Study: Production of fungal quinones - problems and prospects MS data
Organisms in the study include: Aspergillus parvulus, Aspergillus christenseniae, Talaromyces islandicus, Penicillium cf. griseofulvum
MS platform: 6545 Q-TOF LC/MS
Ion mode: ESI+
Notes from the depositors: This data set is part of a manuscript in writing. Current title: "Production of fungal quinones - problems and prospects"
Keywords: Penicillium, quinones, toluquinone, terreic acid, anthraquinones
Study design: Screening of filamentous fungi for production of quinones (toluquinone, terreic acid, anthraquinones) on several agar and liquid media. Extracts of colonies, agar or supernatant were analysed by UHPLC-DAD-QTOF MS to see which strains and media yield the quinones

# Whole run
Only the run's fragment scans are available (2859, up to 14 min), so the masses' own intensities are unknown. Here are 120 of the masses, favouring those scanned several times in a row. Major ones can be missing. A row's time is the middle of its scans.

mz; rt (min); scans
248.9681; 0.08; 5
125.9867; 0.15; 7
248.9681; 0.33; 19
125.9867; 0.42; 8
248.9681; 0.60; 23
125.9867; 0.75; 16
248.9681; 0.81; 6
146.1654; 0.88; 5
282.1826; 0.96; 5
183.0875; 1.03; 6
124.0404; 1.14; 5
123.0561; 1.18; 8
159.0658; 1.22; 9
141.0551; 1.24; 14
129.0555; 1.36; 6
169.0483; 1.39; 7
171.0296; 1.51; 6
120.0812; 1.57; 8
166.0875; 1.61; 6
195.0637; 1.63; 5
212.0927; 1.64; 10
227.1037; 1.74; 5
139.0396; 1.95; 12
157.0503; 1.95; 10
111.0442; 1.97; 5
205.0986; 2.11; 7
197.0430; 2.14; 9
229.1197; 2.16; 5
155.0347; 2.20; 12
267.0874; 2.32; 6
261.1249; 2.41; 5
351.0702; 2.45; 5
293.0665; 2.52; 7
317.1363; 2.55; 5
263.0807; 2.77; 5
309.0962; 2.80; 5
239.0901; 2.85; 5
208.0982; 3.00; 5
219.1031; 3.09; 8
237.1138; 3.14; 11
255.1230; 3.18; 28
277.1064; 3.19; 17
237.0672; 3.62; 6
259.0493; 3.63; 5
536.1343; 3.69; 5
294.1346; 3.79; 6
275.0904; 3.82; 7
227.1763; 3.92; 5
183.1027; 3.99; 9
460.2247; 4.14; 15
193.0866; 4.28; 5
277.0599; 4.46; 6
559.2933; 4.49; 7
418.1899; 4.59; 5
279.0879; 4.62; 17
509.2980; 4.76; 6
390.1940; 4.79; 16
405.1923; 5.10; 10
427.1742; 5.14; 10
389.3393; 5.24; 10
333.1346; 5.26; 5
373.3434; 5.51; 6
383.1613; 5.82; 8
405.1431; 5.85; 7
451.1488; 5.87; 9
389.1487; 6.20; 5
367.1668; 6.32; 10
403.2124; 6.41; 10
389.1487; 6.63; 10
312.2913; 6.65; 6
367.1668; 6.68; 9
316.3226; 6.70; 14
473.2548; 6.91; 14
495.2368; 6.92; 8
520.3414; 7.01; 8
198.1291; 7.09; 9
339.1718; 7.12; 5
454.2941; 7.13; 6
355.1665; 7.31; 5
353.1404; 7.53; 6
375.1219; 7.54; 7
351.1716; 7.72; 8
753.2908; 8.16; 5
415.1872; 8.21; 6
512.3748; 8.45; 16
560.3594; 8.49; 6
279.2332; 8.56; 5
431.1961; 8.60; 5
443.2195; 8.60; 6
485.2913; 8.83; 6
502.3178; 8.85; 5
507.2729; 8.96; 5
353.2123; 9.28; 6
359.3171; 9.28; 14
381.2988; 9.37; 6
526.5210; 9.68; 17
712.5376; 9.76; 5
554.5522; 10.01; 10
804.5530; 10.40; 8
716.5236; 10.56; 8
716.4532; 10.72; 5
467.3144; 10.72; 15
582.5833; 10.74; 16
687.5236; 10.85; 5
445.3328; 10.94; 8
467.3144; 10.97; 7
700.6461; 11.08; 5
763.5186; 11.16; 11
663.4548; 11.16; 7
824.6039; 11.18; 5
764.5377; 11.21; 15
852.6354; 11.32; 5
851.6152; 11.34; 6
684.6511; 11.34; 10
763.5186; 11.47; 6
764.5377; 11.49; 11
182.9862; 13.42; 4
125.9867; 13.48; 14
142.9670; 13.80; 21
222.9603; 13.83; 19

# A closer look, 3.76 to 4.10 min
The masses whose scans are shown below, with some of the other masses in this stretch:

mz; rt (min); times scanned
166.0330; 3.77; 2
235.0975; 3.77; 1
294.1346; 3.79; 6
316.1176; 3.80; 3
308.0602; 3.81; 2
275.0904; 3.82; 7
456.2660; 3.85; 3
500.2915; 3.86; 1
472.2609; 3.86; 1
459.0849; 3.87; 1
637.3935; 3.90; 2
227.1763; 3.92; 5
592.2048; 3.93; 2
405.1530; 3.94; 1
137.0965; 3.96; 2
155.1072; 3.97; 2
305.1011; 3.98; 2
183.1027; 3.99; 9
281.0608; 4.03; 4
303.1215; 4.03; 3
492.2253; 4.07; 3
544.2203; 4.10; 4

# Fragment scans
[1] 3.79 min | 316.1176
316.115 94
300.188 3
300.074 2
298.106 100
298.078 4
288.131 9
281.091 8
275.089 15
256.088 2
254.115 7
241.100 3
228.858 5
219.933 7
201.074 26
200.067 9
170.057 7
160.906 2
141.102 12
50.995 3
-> Ion C15H19NNaO5+, likely [M+Na]+ of C15H19NO5; structure open. Another ion of the same compound would help confirm this.
Assigned peaks: m/z 316.115 C15H19NNaO5+ (precursor); m/z 298.106 C15H17NNaO4+ loss of H2O; m/z 254.115 C14H17NNaO2+ loss of CH2O3; m/z 200.067 C10H11NNaO2+; m/z 170.057 C9H9NNaO+

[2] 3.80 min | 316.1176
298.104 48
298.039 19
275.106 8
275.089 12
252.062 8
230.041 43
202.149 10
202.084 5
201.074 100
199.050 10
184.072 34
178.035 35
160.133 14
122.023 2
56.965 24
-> Mass differences fit H2O to 298.104, C5H8O4 to 184.072. Tentative formulas, best first: C10H23NO8P+ 0.71; C15H19NNaO5+ 0.13. The first would be C10H22NO8P as [M+H]+. Under C10H23NO8P+: assigned product ions: 298.104 C10H21NO7P+, 275.089 C8H20O8P+, 252.062 C8H15NO6P+, 230.041 C5H13NO7P+, 202.084 C5H17NO5P+, 201.074 C9H13O5+, 199.050 C9H12O3P+, 184.072 C5H15NO4P+, 160.133 C8H18NO2+. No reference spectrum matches.

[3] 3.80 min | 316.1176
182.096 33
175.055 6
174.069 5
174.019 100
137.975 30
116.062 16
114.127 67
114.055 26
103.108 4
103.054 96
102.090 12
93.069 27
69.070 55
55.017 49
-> Tentative composition C15H19NNaO5+. Another ion of the same compound would help confirm this.
Assigned peaks: m/z 182.096 C13H12N+; m/z 116.062 C9H8+•; m/z 114.127 C7H16N+; m/z 114.055 C5H8NO2+; m/z 103.054 C8H7+; m/z 102.090 C5H12NO+; m/z 93.069 C7H9+; m/z 69.070 C5H9+; m/z 55.017 C3H3O+

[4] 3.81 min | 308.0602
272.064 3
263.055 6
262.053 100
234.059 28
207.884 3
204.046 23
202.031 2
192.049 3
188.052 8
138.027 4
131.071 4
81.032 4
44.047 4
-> Ion C14H14NO5S+, likely [M+H]+ of C14H13NO5S; structure open.
Assigned peaks: m/z 262.053 C13H12NO3S+ loss of CH2O2; m/z 234.059 C12H12NO2S+ loss of C2H2O3; m/z 204.046 C11H10NOS+; m/z 188.052 C11H10NS+
Possible structures for C14H13NO5S [M+H]+ (probability): 0.18 CC(Oc1ccc(C=C2SC(=O)N(C)C2=O)cc1)C(=O)O; 0.09 COc1ccc(C=C2SC(=O)N(C(C)C(=O)O)C2=O)cc1; 0.73 something else

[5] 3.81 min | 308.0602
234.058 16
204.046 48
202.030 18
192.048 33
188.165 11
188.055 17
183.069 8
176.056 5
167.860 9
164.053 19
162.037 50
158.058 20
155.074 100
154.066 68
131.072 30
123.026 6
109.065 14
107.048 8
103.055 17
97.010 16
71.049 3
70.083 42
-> Tentative composition C14H14NO5S+.
Assigned peaks: m/z 234.058 C12H12NO2S+ loss of C2H2O3; m/z 204.046 C11H10NOS+; m/z 202.030 C11H8NOS+; m/z 192.048 C10H10NOS+; m/z 188.055 C7H10NO5+; m/z 176.056 C6H10NO5+; m/z 164.053 C9H10NS+; m/z 162.037 C9H8NS+; m/z 158.058 C10H8NO+; m/z 154.066 C11H8N+; m/z 131.072 C9H9N+•; m/z 123.026 C7H7S+; m/z 109.065 C7H9O+; m/z 107.048 C7H7O+; m/z 103.055 C8H7+; m/z 97.010 C5H5S+

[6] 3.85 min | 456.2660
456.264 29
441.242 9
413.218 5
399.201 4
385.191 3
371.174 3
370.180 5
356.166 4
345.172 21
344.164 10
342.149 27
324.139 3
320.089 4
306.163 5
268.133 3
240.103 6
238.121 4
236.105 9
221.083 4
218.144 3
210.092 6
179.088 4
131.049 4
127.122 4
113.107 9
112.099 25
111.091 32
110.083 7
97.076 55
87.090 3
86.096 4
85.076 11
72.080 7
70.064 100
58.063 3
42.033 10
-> Fragments with one fitting formula: 113.107 C6H13N2+, 111.091 C6H11N2+, 97.076 C5H9N2+, 85.076 C4H9N2+, 72.080 C4H10N+, 70.064 C4H8N+, 42.033 C2H4N+. Tentative formulas, best first: C29H34N3O2+ 0.32. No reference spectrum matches.

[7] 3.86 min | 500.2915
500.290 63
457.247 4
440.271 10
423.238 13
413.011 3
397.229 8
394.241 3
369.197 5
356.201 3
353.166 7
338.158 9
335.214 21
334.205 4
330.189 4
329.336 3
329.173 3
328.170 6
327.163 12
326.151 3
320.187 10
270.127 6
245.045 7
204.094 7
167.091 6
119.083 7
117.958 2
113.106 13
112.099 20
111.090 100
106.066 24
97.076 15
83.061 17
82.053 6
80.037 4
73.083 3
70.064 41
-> Fragments with one fitting formula: 113.106 C6H13N2+, 106.066 C7H8N+, 97.076 C5H9N2+, 83.061 C4H7N2+, 70.064 C4H8N+. No formula scored well. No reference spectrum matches.

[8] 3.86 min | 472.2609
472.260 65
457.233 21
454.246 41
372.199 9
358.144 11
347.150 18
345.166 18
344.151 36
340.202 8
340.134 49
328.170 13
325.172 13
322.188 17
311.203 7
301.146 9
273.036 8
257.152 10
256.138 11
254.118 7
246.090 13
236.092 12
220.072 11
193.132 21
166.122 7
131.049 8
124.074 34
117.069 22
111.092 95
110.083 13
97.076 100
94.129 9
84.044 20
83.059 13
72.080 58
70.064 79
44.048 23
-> Tentative composition C29H34N3O3+.
Assigned peaks: m/z 472.260 C29H34N3O3+ (precursor); m/z 457.233 C28H31N3O3+•; m/z 454.246 C29H32N3O2+ loss of H2O; m/z 358.144 C23H20NO3+; m/z 347.150 C22H21NO3+•; m/z 344.151 C22H20N2O2+•; m/z 340.202 C20H26N3O2+; m/z 340.134 C23H18NO2+; m/z 328.170 C23H22NO+; m/z 322.188 C20H24N3O+; m/z 254.118 C16H16NO2+; m/z 246.090 C17H12NO+; m/z 236.092 C15H12N2O+•; m/z 220.072 C10H10N3O3+; m/z 193.132 C11H17N2O+; m/z 166.122 C10H16NO+; m/z 131.049 C9H7O+; m/z 124.074 C7H10NO+; m/z 117.069 C9H9+; m/z 111.092 C6H11N2+; m/z 97.076 C5H9N2+; m/z 84.044 C4H6NO+; m/z 83.059 C4H7N2+; m/z 72.080 C4H10N+; m/z 70.064 C4H8N+; m/z 44.048 C2H6N+
Possible structures for C29H33N3O3 [M+H]+ (probability): 0.14 Cc1ccc(OCCN2CCN(CC(O)CON=C3c4ccccc4-c4ccccc43)CC2)cc1; 0.86 something else

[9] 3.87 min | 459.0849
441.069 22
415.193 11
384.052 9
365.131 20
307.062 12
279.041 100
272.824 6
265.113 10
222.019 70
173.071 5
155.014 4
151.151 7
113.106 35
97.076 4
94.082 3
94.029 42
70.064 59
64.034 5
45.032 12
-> Mass differences fit H2O to 441.069. Fragments with one fitting formula: 113.106 C6H13N2+, 70.064 C4H8N+, 45.032 C2H5O+. Tentative formulas, best first: C19H20N2NaO8S+ 0.08. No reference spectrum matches.

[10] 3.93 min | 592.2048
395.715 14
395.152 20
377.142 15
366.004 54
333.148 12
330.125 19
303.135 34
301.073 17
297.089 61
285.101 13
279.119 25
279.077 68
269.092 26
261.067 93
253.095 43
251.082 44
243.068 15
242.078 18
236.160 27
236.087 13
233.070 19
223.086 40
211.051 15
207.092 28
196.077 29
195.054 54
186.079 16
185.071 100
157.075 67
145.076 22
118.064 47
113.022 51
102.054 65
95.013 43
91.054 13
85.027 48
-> Fragments with one fitting formula: 157.075 C10H9N2+, 118.064 C8H8N+, 102.054 C4H8NO2+, 95.013 C5H3O2+, 91.054 C7H7+. No formula scored well. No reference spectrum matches.

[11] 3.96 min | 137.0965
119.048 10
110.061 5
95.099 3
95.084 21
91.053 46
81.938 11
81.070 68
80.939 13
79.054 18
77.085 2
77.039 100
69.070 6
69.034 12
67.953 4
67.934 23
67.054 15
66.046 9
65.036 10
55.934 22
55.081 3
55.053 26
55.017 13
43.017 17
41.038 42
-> Ion C9H13O+, likely [M+H]+ of C9H12O; structure open.
Assigned peaks: m/z 91.053 C7H7+ loss of C2H6O; m/z 81.070 C6H9+ loss of C3H4O; m/z 79.054 C6H7+ loss of C3H6O; m/z 77.039 C6H5+ loss of C3H8O; m/z 69.070 C5H9+ loss of C4H4O; m/z 69.034 C4H5O+ loss of C5H8; m/z 67.054 C5H7+ loss of C4H6O; m/z 55.053 C4H7+ loss of C5H6O; m/z 55.017 C3H3O+ loss of C6H10; m/z 43.017 C2H3O+ loss of C7H10; m/z 41.038 C3H5+ loss of C6H8O

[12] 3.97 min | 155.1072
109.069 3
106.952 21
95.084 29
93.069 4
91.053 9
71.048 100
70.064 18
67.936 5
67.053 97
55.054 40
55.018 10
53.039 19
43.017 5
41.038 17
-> Mass differences fit C2H4O2 to 95.084. Fragments with one fitting formula: 55.054 C4H7+, 55.018 C3H3O+, 53.039 C4H5+, 43.017 C2H3O+, 41.038 C3H5+. No formula scored well. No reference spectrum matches.

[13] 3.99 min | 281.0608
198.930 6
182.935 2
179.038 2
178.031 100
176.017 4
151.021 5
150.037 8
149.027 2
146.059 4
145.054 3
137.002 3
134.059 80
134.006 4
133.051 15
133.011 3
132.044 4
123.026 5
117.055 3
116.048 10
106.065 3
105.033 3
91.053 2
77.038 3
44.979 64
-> Ion C12H13N2O4S+, likely [M+H]+ of C12H12N2O4S; structure open.
Assigned peaks: m/z 178.031 C9H8NOS+; m/z 151.021 C8H7OS+; m/z 150.037 C8H8NS+; m/z 134.059 C8H8NO+; m/z 134.006 C7H4NS+; m/z 133.051 C8H7NO+•; m/z 123.026 C7H7S+; m/z 44.979 CHS+

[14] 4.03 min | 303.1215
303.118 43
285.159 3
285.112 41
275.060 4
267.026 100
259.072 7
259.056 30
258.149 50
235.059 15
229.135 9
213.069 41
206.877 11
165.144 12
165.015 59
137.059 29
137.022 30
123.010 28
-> Tentative composition C15H20NaO5+.

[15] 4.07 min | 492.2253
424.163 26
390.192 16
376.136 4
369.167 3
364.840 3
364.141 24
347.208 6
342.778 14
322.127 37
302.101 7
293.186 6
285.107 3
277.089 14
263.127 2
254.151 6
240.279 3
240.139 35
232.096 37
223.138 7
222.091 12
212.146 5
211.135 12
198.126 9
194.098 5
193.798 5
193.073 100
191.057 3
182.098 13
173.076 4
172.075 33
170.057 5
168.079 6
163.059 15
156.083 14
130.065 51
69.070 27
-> Fragments with one fitting formula: 130.065 C9H8N+, 69.070 C5H9+. No formula scored well. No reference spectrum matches.

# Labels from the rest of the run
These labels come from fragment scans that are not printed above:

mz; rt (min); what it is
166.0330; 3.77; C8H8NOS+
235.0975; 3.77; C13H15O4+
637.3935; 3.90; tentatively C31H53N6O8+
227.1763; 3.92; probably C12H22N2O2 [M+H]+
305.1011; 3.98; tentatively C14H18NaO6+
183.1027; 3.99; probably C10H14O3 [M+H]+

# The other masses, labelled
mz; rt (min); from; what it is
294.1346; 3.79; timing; probably [M+H]+ of the molecule that gives 316.1176 (C15H19NO5)
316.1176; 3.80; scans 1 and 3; probably C15H19NO5 [M+Na]+
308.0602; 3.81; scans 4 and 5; probably C14H13NO5S [M+H]+
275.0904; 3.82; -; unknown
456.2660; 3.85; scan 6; unknown
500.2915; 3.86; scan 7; unknown
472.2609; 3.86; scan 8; tentatively C29H34N3O3+
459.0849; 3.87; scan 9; unknown
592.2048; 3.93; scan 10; unknown
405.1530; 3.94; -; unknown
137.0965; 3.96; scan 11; probably C9H12O [M+H]+
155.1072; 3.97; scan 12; unknown
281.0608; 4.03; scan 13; probably C12H12N2O4S [M+H]+
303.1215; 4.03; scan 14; tentatively C15H20NaO5+
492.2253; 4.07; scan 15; unknown
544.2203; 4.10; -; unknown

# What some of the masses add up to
- At 3.80 min, 2 masses probably come from one molecule, C15H19NO5: 316.1176 [M+Na]+ and 294.1346 [M+H]+.